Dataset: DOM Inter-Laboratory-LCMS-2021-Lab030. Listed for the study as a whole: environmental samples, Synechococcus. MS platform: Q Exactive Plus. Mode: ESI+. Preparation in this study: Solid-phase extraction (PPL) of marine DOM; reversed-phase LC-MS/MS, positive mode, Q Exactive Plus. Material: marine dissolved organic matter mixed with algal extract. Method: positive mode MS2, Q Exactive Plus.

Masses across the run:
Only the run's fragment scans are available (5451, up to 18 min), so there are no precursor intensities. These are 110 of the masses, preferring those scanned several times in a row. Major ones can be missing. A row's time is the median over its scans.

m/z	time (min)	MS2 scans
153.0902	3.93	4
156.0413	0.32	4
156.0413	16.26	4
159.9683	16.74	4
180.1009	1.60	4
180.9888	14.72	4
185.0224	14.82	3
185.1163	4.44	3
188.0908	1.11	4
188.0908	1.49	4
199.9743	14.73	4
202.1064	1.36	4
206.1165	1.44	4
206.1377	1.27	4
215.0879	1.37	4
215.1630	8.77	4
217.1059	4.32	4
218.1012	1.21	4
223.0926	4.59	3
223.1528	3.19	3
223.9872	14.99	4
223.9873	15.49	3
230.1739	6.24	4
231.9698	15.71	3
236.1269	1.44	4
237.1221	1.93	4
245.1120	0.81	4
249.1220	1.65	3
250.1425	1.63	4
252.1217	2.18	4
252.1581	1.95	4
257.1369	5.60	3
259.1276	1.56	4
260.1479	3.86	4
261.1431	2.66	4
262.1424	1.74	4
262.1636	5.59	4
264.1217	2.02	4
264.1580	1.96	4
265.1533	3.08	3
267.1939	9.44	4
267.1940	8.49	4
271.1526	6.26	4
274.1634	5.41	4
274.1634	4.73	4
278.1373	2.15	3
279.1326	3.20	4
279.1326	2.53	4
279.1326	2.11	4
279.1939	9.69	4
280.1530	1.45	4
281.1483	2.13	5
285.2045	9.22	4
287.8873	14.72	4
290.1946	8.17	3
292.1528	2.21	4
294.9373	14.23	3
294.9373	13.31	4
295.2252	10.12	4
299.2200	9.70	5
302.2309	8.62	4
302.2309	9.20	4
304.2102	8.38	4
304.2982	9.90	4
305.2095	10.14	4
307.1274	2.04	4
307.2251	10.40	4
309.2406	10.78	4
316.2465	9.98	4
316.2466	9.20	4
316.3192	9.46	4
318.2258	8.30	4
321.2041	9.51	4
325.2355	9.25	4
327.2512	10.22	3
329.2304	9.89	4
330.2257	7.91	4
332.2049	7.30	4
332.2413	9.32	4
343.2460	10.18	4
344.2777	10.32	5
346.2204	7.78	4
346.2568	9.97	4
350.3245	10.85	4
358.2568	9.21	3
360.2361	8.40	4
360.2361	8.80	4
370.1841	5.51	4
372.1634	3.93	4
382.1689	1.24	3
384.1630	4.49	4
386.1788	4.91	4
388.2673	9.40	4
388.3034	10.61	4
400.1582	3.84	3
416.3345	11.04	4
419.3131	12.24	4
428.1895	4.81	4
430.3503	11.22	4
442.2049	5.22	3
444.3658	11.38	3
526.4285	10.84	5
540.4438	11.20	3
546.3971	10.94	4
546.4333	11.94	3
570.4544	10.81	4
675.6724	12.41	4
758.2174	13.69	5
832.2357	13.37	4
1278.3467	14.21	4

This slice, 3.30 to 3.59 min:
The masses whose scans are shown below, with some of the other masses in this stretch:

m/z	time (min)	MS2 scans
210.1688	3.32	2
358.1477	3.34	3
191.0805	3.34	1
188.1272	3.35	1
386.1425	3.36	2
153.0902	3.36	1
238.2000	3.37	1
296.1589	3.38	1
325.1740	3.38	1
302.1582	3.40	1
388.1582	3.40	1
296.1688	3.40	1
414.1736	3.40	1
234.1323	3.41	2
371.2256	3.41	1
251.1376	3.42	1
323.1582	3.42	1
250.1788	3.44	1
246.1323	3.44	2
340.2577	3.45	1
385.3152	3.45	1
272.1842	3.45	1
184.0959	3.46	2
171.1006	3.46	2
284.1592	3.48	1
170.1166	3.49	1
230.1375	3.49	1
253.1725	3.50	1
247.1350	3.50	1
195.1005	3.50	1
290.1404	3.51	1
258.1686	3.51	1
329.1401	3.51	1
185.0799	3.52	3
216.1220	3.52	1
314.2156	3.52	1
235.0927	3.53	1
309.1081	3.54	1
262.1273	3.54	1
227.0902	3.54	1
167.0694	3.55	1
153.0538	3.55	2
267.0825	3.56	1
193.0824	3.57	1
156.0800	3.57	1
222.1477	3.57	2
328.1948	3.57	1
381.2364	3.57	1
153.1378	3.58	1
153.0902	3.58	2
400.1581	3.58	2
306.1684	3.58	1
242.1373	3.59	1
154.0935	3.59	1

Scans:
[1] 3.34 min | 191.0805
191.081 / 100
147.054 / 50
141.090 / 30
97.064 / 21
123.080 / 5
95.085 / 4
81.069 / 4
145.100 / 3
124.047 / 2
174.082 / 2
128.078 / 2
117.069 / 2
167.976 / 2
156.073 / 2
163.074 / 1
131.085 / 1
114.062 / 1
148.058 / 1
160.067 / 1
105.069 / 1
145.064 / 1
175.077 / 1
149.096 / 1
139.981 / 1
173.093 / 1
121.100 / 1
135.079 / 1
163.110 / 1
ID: [M+H]+ of C10H10N2O2; best candidate, uncertain: 3-(2-Hydroxyethyl)quinazolin-4(3H)-one, O=c1c2ccccc2ncn1CCO. Estimated probability 0.53.
Structure candidates for C10H10N2O2 [M+H]+, most likely first:
- 3-(2-Hydroxyethyl)quinazolin-4(3H)-one, O=c1c2ccccc2ncn1CCO 0.53
- something else 0.47
Fragment ions:
- m/z 81.069 C6H9+
- m/z 95.085 C7H11+ loss of C3N2O2
- m/z 97.064 C6H9O+ loss of C4H2N2O
- m/z 117.069 C9H9+ loss of CH2N2O2
- m/z 123.080 C8H11O+ loss of C2N2O
- m/z 147.054 C8H7N2O+ loss of C2H4O
- m/z 191.081 precursor

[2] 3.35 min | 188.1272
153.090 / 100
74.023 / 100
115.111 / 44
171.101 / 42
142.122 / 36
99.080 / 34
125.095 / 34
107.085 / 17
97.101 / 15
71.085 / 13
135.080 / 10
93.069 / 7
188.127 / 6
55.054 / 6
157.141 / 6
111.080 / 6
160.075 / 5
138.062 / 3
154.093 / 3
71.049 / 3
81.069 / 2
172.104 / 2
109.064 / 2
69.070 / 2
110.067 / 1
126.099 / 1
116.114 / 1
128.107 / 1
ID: [M+H]+ of C9H17NO3; best candidate, uncertain: 2-amino-4-oxononanoic acid, CCCCCC(=O)CC(N)C(=O)O. Estimated probability 0.52. Likely class: Carboxylic acids and derivatives.
Structure candidates for C9H17NO3 [M+H]+, most likely first:
- 2-amino-4-oxononanoic acid, CCCCCC(=O)CC(N)C(=O)O 0.52
- something else 0.48
Fragment ions:
- m/z 55.054 C4H7+
- m/z 71.085 C5H11+
- m/z 74.023 C2H4NO2+
- m/z 93.069 C7H9+
- m/z 97.101 C7H13+ loss of C2H5NO3
- m/z 99.080 C6H11O+ loss of C3H7NO2
- m/z 107.085 C8H11+
- m/z 111.080 C7H11O+ loss of C2H7NO2
- m/z 115.111 C7H15O+ loss of C2H3NO2
- m/z 125.095 C8H13O+ loss of CH5NO2
- m/z 135.080 C9H11O+ loss of 2 H2O + NH3
- m/z 142.122 C8H16NO+ loss of CH2O2
- m/z 153.090 C9H13O2+ loss of H2O + NH3
- m/z 171.101 C9H15O3+ loss of NH3
- m/z 188.127 precursor

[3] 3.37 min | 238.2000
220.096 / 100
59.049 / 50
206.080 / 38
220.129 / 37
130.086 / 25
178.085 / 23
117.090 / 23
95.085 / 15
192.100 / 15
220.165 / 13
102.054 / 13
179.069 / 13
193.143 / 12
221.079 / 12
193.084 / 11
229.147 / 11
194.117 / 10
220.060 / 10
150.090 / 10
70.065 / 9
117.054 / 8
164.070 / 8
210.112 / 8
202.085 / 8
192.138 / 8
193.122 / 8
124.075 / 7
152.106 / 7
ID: Tentative composition C11H28NO4+. The call may need more than this one scan.

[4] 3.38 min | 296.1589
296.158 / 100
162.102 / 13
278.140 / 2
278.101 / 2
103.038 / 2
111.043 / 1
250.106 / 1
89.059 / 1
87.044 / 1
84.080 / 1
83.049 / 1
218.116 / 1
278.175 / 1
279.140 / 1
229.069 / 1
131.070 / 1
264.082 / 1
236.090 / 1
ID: Tentative composition C14H22N3O4+. Another ion of the same compound would help confirm this. Estimated probability 0.62.
Fragment ions:
- m/z 83.049 C5H7O+
- m/z 84.080 C5H10N+
- m/z 87.044 C4H7O2+
- m/z 103.038 C4H7O3+
- m/z 111.043 C6H7O2+
- m/z 131.070 C6H11O3+
- m/z 162.102 C9H12N3+
- m/z 218.116 C13H16NO2+ loss of CH6N2O2
- m/z 236.090 C12H14NO4+ loss of C2H8N2
- m/z 250.106 C13H16NO4+ loss of CH6N2
- m/z 296.158 precursor

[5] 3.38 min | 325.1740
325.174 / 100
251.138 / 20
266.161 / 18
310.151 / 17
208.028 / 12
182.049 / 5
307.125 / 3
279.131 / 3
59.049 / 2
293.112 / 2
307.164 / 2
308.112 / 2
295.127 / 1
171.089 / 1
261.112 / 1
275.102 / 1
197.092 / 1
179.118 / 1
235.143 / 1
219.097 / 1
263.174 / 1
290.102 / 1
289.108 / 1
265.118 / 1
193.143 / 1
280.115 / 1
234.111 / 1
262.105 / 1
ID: Tentative composition C16H25N2O5+. Estimated probability 0.69.
Fragment ions:
- m/z 59.049 C3H7O+
- m/z 193.143 C9H21O4+
- m/z 197.092 C9H13N2O3+
- m/z 219.097 C8H15N2O5+
- m/z 234.111 C13H16NO3+ loss of C3H9NO2
- m/z 235.143 C13H19N2O2+ loss of C3H6O3
- m/z 251.138 C13H19N2O3+ loss of C3H6O2
- m/z 262.105 C14H16NO4+
- m/z 263.174 C15H23N2O2+ loss of CH2O3
- m/z 266.161 C14H22N2O3+•
- m/z 279.131 C14H19N2O4+ loss of C2H6O
- m/z 295.127 C14H19N2O5+ loss of C2H6
- m/z 307.164 C16H23N2O4+ loss of H2O
- m/z 310.151 C15H22N2O5+•
- m/z 325.174 precursor

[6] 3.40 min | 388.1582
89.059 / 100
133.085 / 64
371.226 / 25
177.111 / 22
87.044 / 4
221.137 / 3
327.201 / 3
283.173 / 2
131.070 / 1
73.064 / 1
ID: Ion C17H26NO9+, likely [M+NH4]+ of C17H22O9; structure open. Estimated probability 0.87.
Fragment ions:
- m/z 89.059 C4H9O2+
- m/z 133.085 C6H13O3+
- m/z 177.111 C8H17O4+

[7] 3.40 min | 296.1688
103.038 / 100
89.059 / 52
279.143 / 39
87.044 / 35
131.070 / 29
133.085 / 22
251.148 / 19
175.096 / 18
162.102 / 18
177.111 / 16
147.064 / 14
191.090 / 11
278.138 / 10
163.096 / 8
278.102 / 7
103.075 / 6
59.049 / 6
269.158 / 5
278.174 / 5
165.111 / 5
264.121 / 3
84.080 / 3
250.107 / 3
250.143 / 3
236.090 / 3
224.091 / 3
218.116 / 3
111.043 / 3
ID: [M+NH4]+ of C12H22O7; best candidate, uncertain: 1,4,7,10,13,16-hexaoxacyclooctadecan-2-one, O=C1COCCOCCOCCOCCOCCO1. Estimated probability 0.65.
Structure candidates for C12H22O7 [M+NH4]+, most likely first:
- 1,4,7,10,13,16-hexaoxacyclooctadecan-2-one, O=C1COCCOCCOCCOCCOCCO1 0.65
- something else 0.35
Fragment ions:
- m/z 59.049 C3H7O+
- m/z 87.044 C4H7O2+
- m/z 89.059 C4H9O2+
- m/z 103.038 C4H7O3+
- m/z 103.075 C5H11O2+
- m/z 131.070 C6H11O3+
- m/z 133.085 C6H13O3+
- m/z 147.064 C6H11O4+
- m/z 163.096 C7H15O4+
- m/z 165.111 C7H17O4+
- m/z 175.096 C8H15O4+
- m/z 177.111 C8H17O4+
- m/z 191.090 C8H15O5+
- m/z 251.148 C11H23O6+ loss of CH3NO
- m/z 269.158 C11H25O7+ loss of HCN
- m/z 279.143 C12H23O7+ loss of NH3

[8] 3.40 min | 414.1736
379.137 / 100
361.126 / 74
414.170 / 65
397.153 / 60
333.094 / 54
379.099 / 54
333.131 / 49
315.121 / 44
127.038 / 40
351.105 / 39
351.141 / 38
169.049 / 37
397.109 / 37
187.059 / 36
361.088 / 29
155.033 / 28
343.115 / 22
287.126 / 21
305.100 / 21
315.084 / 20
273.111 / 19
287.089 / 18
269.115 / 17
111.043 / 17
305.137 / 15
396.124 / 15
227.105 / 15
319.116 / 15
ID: Precursor loses H2O + NH3 to 379.137. Low-mass fragments fit 169.049 C8H9O4+, 155.033 C7H7O4+, 127.038 C6H7O3+, 111.043 C6H7O2+.

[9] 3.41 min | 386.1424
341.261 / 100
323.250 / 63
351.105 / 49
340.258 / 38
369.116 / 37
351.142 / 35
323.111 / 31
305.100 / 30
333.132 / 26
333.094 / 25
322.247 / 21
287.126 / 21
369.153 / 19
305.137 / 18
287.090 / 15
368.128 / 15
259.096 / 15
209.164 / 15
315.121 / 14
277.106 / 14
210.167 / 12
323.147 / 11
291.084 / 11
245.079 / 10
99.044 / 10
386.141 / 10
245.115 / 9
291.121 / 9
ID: Ion C17H24NO9+, likely [M+NH4]+ of C17H20O9; structure open. Much of the strong signal is not assigned to this ion.

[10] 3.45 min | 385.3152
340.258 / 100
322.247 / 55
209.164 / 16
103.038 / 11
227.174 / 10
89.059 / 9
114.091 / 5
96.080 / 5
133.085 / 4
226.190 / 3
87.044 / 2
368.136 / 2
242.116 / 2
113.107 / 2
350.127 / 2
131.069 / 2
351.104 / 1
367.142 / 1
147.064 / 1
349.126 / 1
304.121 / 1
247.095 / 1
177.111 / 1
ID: Precursor loses C2H7N to 340.258. Low-mass fragments fit 114.091 C6H12NO+, 103.038 C4H7O3+, 89.059 C4H9O2+. Tentative formulas, best first: C20H41N4O3+ 0.42.

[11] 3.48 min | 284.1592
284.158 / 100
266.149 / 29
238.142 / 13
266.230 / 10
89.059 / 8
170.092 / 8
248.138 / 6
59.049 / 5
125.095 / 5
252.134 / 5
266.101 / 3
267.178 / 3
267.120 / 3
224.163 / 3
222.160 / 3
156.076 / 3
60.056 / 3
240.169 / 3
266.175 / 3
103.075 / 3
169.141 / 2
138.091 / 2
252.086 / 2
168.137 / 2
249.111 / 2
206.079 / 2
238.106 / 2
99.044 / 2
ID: Precursor loses H2O to 266.149, CH4O to 252.134, 2 H2O to 248.138. Low-mass fragments fit 170.092 C7H12N3O2+, 168.137 C10H18NO+, 156.076 C6H10N3O2+, 138.091 C8H12NO+, 125.095 C8H13O+, 103.075 C5H11O2+, 99.044 C5H7O2+, 89.059 C4H9O2+, 59.049 C3H7O+.

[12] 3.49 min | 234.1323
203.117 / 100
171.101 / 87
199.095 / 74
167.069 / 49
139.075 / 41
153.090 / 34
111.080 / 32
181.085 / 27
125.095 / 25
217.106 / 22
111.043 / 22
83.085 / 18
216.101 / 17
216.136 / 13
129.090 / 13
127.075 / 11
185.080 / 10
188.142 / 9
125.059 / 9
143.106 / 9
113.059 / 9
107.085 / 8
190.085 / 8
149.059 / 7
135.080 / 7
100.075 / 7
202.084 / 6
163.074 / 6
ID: Ion C10H20NO5+, likely [M+NH4]+ of C10H16O5; structure open. Estimated probability 0.99.
Fragment ions:
- m/z 83.085 C6H11+
- m/z 107.085 C8H11+
- m/z 111.043 C6H7O2+
- m/z 111.080 C7H11O+
- m/z 113.059 C6H9O2+
- m/z 125.059 C7H9O2+
- m/z 125.095 C8H13O+
- m/z 127.075 C7H11O2+
- m/z 129.090 C7H13O2+
- m/z 135.080 C9H11O+
- m/z 139.075 C8H11O2+
- m/z 143.106 C8H15O2+ loss of C2H5NO3
- m/z 149.059 C9H9O2+
- m/z 153.090 C9H13O2+
- m/z 163.074 C10H11O2+
- m/z 167.069 C9H11O3+
- m/z 171.101 C9H15O3+ loss of CH5NO2
- m/z 181.085 C10H13O3+ loss of 2 H2O + NH3
- m/z 185.080 C9H13O4+
- m/z 199.095 C10H15O4+ loss of H2O + NH3
- m/z 217.106 C10H17O5+ loss of NH3

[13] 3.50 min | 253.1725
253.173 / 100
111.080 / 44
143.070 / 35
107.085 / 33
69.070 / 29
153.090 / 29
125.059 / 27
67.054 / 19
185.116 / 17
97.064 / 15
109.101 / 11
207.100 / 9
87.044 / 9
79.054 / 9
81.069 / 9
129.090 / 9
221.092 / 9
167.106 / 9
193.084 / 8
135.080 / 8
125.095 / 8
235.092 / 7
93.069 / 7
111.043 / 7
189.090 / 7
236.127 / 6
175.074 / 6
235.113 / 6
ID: Low-mass fragments fit 109.101 C8H13+, 107.085 C8H11+, 93.069 C7H9+, 81.069 C6H9+, 79.054 C6H7+, 69.070 C5H9+, 67.054 C5H7+.

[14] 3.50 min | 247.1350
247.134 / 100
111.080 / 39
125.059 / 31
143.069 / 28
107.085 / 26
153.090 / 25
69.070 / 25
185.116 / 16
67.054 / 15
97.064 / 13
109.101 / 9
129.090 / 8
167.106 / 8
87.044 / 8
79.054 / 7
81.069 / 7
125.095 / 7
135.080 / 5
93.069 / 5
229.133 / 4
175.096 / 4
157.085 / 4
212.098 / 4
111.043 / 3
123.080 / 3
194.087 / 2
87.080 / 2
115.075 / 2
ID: Tentative composition C11H20NO5+. The selected precursor is its M+1 isotope peak. Estimated probability 0.52.

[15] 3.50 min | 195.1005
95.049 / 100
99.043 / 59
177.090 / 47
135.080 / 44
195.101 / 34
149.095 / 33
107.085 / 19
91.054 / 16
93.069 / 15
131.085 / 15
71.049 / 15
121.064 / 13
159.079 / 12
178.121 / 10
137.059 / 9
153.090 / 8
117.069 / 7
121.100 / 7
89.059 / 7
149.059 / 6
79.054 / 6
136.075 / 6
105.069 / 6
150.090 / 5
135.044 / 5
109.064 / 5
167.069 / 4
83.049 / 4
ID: The ion is C11H15O3+. Possibly formed in the source. Estimated probability 1.00.
Fragment ions:
- m/z 71.049 C4H7O+
- m/z 79.054 C6H7+
- m/z 91.054 C7H7+
- m/z 93.069 C7H9+
- m/z 95.049 C6H7O+
- m/z 99.043 C5H7O2+ loss of C6H8O
- m/z 105.069 C8H9+ loss of C3H6O3
- m/z 107.085 C8H11+ loss of C3H4O3
- m/z 109.064 C7H9O+ loss of C4H6O2
- m/z 117.069 C9H9+ loss of C2H6O3
- m/z 121.064 C8H9O+ loss of C3H6O2
- m/z 131.085 C10H11+ loss of CH2O2 + H2O
- m/z 135.044 C8H7O2+ loss of C3H8O
- m/z 135.080 C9H11O+ loss of C2H4O2
- m/z 137.059 C8H9O2+ loss of C3H6O
- m/z 149.059 C9H9O2+ loss of C2H6O
- m/z 149.095 C10H13O+ loss of CH2O2
- m/z 153.090 C9H13O2+ loss of C2H2O
- m/z 159.079 C11H11O+ loss of 2 H2O
- m/z 177.090 C11H13O2+ loss of H2O
- m/z 195.101 precursor

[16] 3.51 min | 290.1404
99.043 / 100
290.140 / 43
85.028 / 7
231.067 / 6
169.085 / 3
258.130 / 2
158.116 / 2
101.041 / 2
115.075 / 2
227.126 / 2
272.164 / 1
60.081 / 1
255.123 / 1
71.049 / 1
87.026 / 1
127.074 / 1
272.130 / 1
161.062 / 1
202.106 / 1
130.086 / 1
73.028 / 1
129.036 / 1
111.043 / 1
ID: The ion is C13H24NO4S+. Estimated probability 0.95.
Fragment ions:
- m/z 85.028 C4H5O2+
- m/z 99.043 C5H7O2+
- m/z 231.067 C10H15O4S+ loss of C3H9N
- m/z 290.140 precursor

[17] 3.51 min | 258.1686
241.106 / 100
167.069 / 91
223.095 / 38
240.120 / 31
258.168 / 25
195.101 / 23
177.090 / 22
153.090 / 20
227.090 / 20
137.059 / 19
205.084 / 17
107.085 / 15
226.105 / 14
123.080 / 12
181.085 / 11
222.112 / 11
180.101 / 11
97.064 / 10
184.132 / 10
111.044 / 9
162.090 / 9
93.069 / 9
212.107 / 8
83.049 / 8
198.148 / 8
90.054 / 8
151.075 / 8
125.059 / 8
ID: Tentative composition C13H24NO4+.

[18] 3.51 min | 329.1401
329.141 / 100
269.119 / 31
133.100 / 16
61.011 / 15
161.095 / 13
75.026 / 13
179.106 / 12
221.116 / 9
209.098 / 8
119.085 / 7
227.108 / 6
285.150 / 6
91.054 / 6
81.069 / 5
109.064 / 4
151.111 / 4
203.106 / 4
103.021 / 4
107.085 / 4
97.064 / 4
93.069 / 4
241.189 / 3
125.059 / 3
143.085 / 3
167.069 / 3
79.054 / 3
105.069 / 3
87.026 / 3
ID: Precursor loses CO2 to 285.150, C2H4O2 to 269.119. Tentative formulas, best first: C16H25O5S+ 0.87. If C16H25O5S+: assigned ions: 285.150 C15H25O3S+, 269.119 C14H21O3S+, 227.108 C12H19O2S+, 221.116 C13H17O3+, 209.098 C12H17OS+, 203.106 C13H15O2+, 179.106 C11H15O2+, 167.069 C9H11O3+, 161.095 C11H13O+, 151.111 C10H15O+, 143.085 C11H11+, 133.100 C10H13+, 125.059 C7H9O2+, 119.085 C9H11+, 109.064 C7H9O+, 107.085 C8H11+, 105.069 C8H9+, 103.021 C4H7OS+, 97.064 C6H9O+, 93.069 C7H9+, 91.054 C7H7+, 87.026 C4H7S+, 81.069 C6H9+, 79.054 C6H7+, 75.026 C3H7S+, 61.011 C2H5S+.

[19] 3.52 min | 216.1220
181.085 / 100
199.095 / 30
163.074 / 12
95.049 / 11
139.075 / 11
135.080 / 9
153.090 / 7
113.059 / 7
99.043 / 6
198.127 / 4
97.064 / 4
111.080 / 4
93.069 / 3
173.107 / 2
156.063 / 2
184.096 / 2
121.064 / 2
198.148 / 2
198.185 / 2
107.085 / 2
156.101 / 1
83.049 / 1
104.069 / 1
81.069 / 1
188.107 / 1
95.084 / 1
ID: Ion C10H18NO4+, likely [M+NH4]+ of C10H14O4; structure open. Estimated probability 0.99.
Structure candidates for C10H14O4 [M+NH4]+, most likely first:
- 1-(2-methyl-5-oxooxolan-2-yl)pentane-1,4-dione, CC(=O)CCC(=O)C1(C)CCC(=O)O1 0.41
- 5-methyl-5-[(5-oxooxolan-2-yl)methyl]oxolan-2-one, CC1(CC2CCC(=O)O2)CCC(=O)O1 0.15
- Cephalosporolide F, CC1CCC2(CC3OC(=O)CC3O2)O1 0.05
- something else 0.39
Fragment ions:
- m/z 95.049 C6H7O+
- m/z 99.043 C5H7O2+
- m/z 113.059 C6H9O2+
- m/z 135.080 C9H11O+
- m/z 139.075 C8H11O2+ loss of C2H7NO2
- m/z 153.090 C9H13O2+ loss of CH5NO2
- m/z 163.074 C10H11O2+ loss of 2 H2O + NH3
- m/z 181.085 C10H13O3+ loss of H2O + NH3
- m/z 199.095 C10H15O4+ loss of NH3

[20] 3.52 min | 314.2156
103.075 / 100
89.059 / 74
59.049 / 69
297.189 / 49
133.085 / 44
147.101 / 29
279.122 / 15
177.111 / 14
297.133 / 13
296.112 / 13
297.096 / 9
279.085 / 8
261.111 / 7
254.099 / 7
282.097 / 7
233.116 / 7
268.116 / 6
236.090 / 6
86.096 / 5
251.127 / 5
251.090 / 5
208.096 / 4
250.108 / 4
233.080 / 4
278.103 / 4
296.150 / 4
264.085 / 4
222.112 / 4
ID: [M+NH4]+ of C13H28O7, probably hexaethylene glycol monomethyl ether, COCCOCCOCCOCCOCCOCCO. Estimated probability 0.75. Likely class: Organooxygen compounds.
Structure candidates for C13H28O7 [M+NH4]+, most likely first:
- hexaethylene glycol monomethyl ether, COCCOCCOCCOCCOCCOCCO 0.75
- something else 0.25
Fragment ions:
- m/z 59.049 C3H7O+
- m/z 89.059 C4H9O2+
- m/z 103.075 C5H11O2+ (*CCOCCOC)
- m/z 133.085 C6H13O3+
- m/z 147.101 C7H15O3+ (*CCOCCOCCOC)
- m/z 297.189 C13H29O7+ loss of NH3

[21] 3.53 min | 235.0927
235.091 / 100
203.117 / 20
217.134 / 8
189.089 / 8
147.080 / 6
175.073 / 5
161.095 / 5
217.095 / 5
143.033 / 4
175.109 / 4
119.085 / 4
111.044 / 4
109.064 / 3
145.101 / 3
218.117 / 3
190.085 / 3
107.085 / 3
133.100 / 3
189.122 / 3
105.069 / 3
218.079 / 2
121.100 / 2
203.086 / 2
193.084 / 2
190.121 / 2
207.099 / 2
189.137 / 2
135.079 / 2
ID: The ion is C11H16NaO4+. Another ion of the same compound would help confirm this.

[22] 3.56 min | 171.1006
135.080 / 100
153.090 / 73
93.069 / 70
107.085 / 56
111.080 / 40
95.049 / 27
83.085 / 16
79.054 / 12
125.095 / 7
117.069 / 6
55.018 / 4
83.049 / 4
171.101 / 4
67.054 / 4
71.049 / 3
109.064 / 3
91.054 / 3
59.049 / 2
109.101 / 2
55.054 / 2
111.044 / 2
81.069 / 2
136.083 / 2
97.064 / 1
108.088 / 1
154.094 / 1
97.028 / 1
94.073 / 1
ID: The ion is C9H15O3+. Estimated probability 1.00.
Fragment ions:
- m/z 55.018 C3H3O+
- m/z 79.054 C6H7+ loss of C3H8O3
- m/z 83.049 C5H7O+ loss of C4H8O2
- m/z 83.085 C6H11+ loss of C3H4O3
- m/z 93.069 C7H9+ loss of C2H6O3
- m/z 95.049 C6H7O+ loss of C3H8O2
- m/z 107.085 C8H11+ loss of CH2O2 + H2O
- m/z 111.080 C7H11O+ loss of C2H4O2
- m/z 117.069 C9H9+ loss of 3 H2O
- m/z 125.095 C8H13O+ loss of CH2O2
- m/z 135.080 C9H11O+ loss of 2 H2O
- m/z 153.090 C9H13O2+ loss of H2O
- m/z 171.101 precursor

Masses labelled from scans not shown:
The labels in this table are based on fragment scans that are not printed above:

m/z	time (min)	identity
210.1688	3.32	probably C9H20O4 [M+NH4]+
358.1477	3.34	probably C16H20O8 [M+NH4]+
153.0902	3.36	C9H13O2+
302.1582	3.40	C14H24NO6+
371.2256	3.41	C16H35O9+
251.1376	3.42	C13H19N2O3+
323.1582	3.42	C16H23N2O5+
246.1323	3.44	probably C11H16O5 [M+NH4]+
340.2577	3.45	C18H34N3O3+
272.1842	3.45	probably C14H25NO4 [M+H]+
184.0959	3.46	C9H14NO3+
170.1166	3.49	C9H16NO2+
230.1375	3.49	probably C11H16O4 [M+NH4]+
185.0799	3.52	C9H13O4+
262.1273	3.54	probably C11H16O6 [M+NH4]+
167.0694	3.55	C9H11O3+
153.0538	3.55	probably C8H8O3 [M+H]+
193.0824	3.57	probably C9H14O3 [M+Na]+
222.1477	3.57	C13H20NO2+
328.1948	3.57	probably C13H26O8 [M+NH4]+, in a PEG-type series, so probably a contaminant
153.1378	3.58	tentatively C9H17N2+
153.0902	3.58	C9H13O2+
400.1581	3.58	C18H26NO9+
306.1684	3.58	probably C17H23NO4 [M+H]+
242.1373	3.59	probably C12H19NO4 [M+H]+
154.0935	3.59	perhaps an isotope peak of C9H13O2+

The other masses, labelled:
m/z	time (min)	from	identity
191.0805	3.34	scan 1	tentatively 3-(2-Hydroxyethyl)quinazolin-4(3H)-one, C10H10N2O2 [M+H]+
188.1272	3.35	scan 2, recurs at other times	tentatively 2-amino-4-oxononanoic acid, C9H17NO3 [M+H]+ (perhaps background, or a peak's tail)
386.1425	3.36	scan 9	probably C17H20O9 [M+NH4]+ (the spectrum may be mixed)
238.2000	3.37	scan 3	tentatively C11H28NO4+
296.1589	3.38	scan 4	tentatively C14H22N3O4+
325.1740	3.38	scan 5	tentatively C16H25N2O5+
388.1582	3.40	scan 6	probably C17H22O9 [M+NH4]+
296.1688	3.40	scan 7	tentatively 1,4,7,10,13,16-hexaoxacyclooctadecan-2-one, C12H22O7 [M+NH4]+, usually a lab contaminant
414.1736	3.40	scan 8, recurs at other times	not assigned (perhaps background, or a peak's tail)
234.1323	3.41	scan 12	probably C10H16O5 [M+NH4]+
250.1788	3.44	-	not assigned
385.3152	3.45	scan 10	not assigned
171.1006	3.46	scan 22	C9H15O3+
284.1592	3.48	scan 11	not assigned
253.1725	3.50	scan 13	not assigned
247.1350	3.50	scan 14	perhaps an isotope peak of C11H20NO5+
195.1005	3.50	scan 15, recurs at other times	C11H15O3+ (perhaps background, or a peak's tail)
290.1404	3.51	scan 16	C13H24NO4S+
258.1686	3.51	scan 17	tentatively C13H24NO4+
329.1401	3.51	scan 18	not assigned
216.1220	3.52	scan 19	probably C10H14O4 [M+NH4]+
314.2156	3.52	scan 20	likely hexaethylene glycol monomethyl ether, C13H28O7 [M+NH4]+, usually a lab contaminant
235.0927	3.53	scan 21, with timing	probably [M+Na]+ of the molecule that gives 230.1375 (C11H16O4)
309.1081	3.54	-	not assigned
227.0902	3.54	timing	probably [M+H-H2O]+ of the molecule that gives 262.1273 (C11H16O6)
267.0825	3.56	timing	probably [M+Na]+ of the molecule that gives 262.1273 (C11H16O6)
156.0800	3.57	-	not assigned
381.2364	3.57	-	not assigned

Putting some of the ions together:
- At 3.49 min, 2 masses probably come from one molecule, C11H16O4: 230.1375 [M+NH4]+ and 235.0927 [M+Na]+.
- At 3.54 min, 3 masses probably come from one molecule, C11H16O6: 262.1273 [M+NH4]+, 267.0825 [M+Na]+ and 227.0902 [M+H-H2O]+.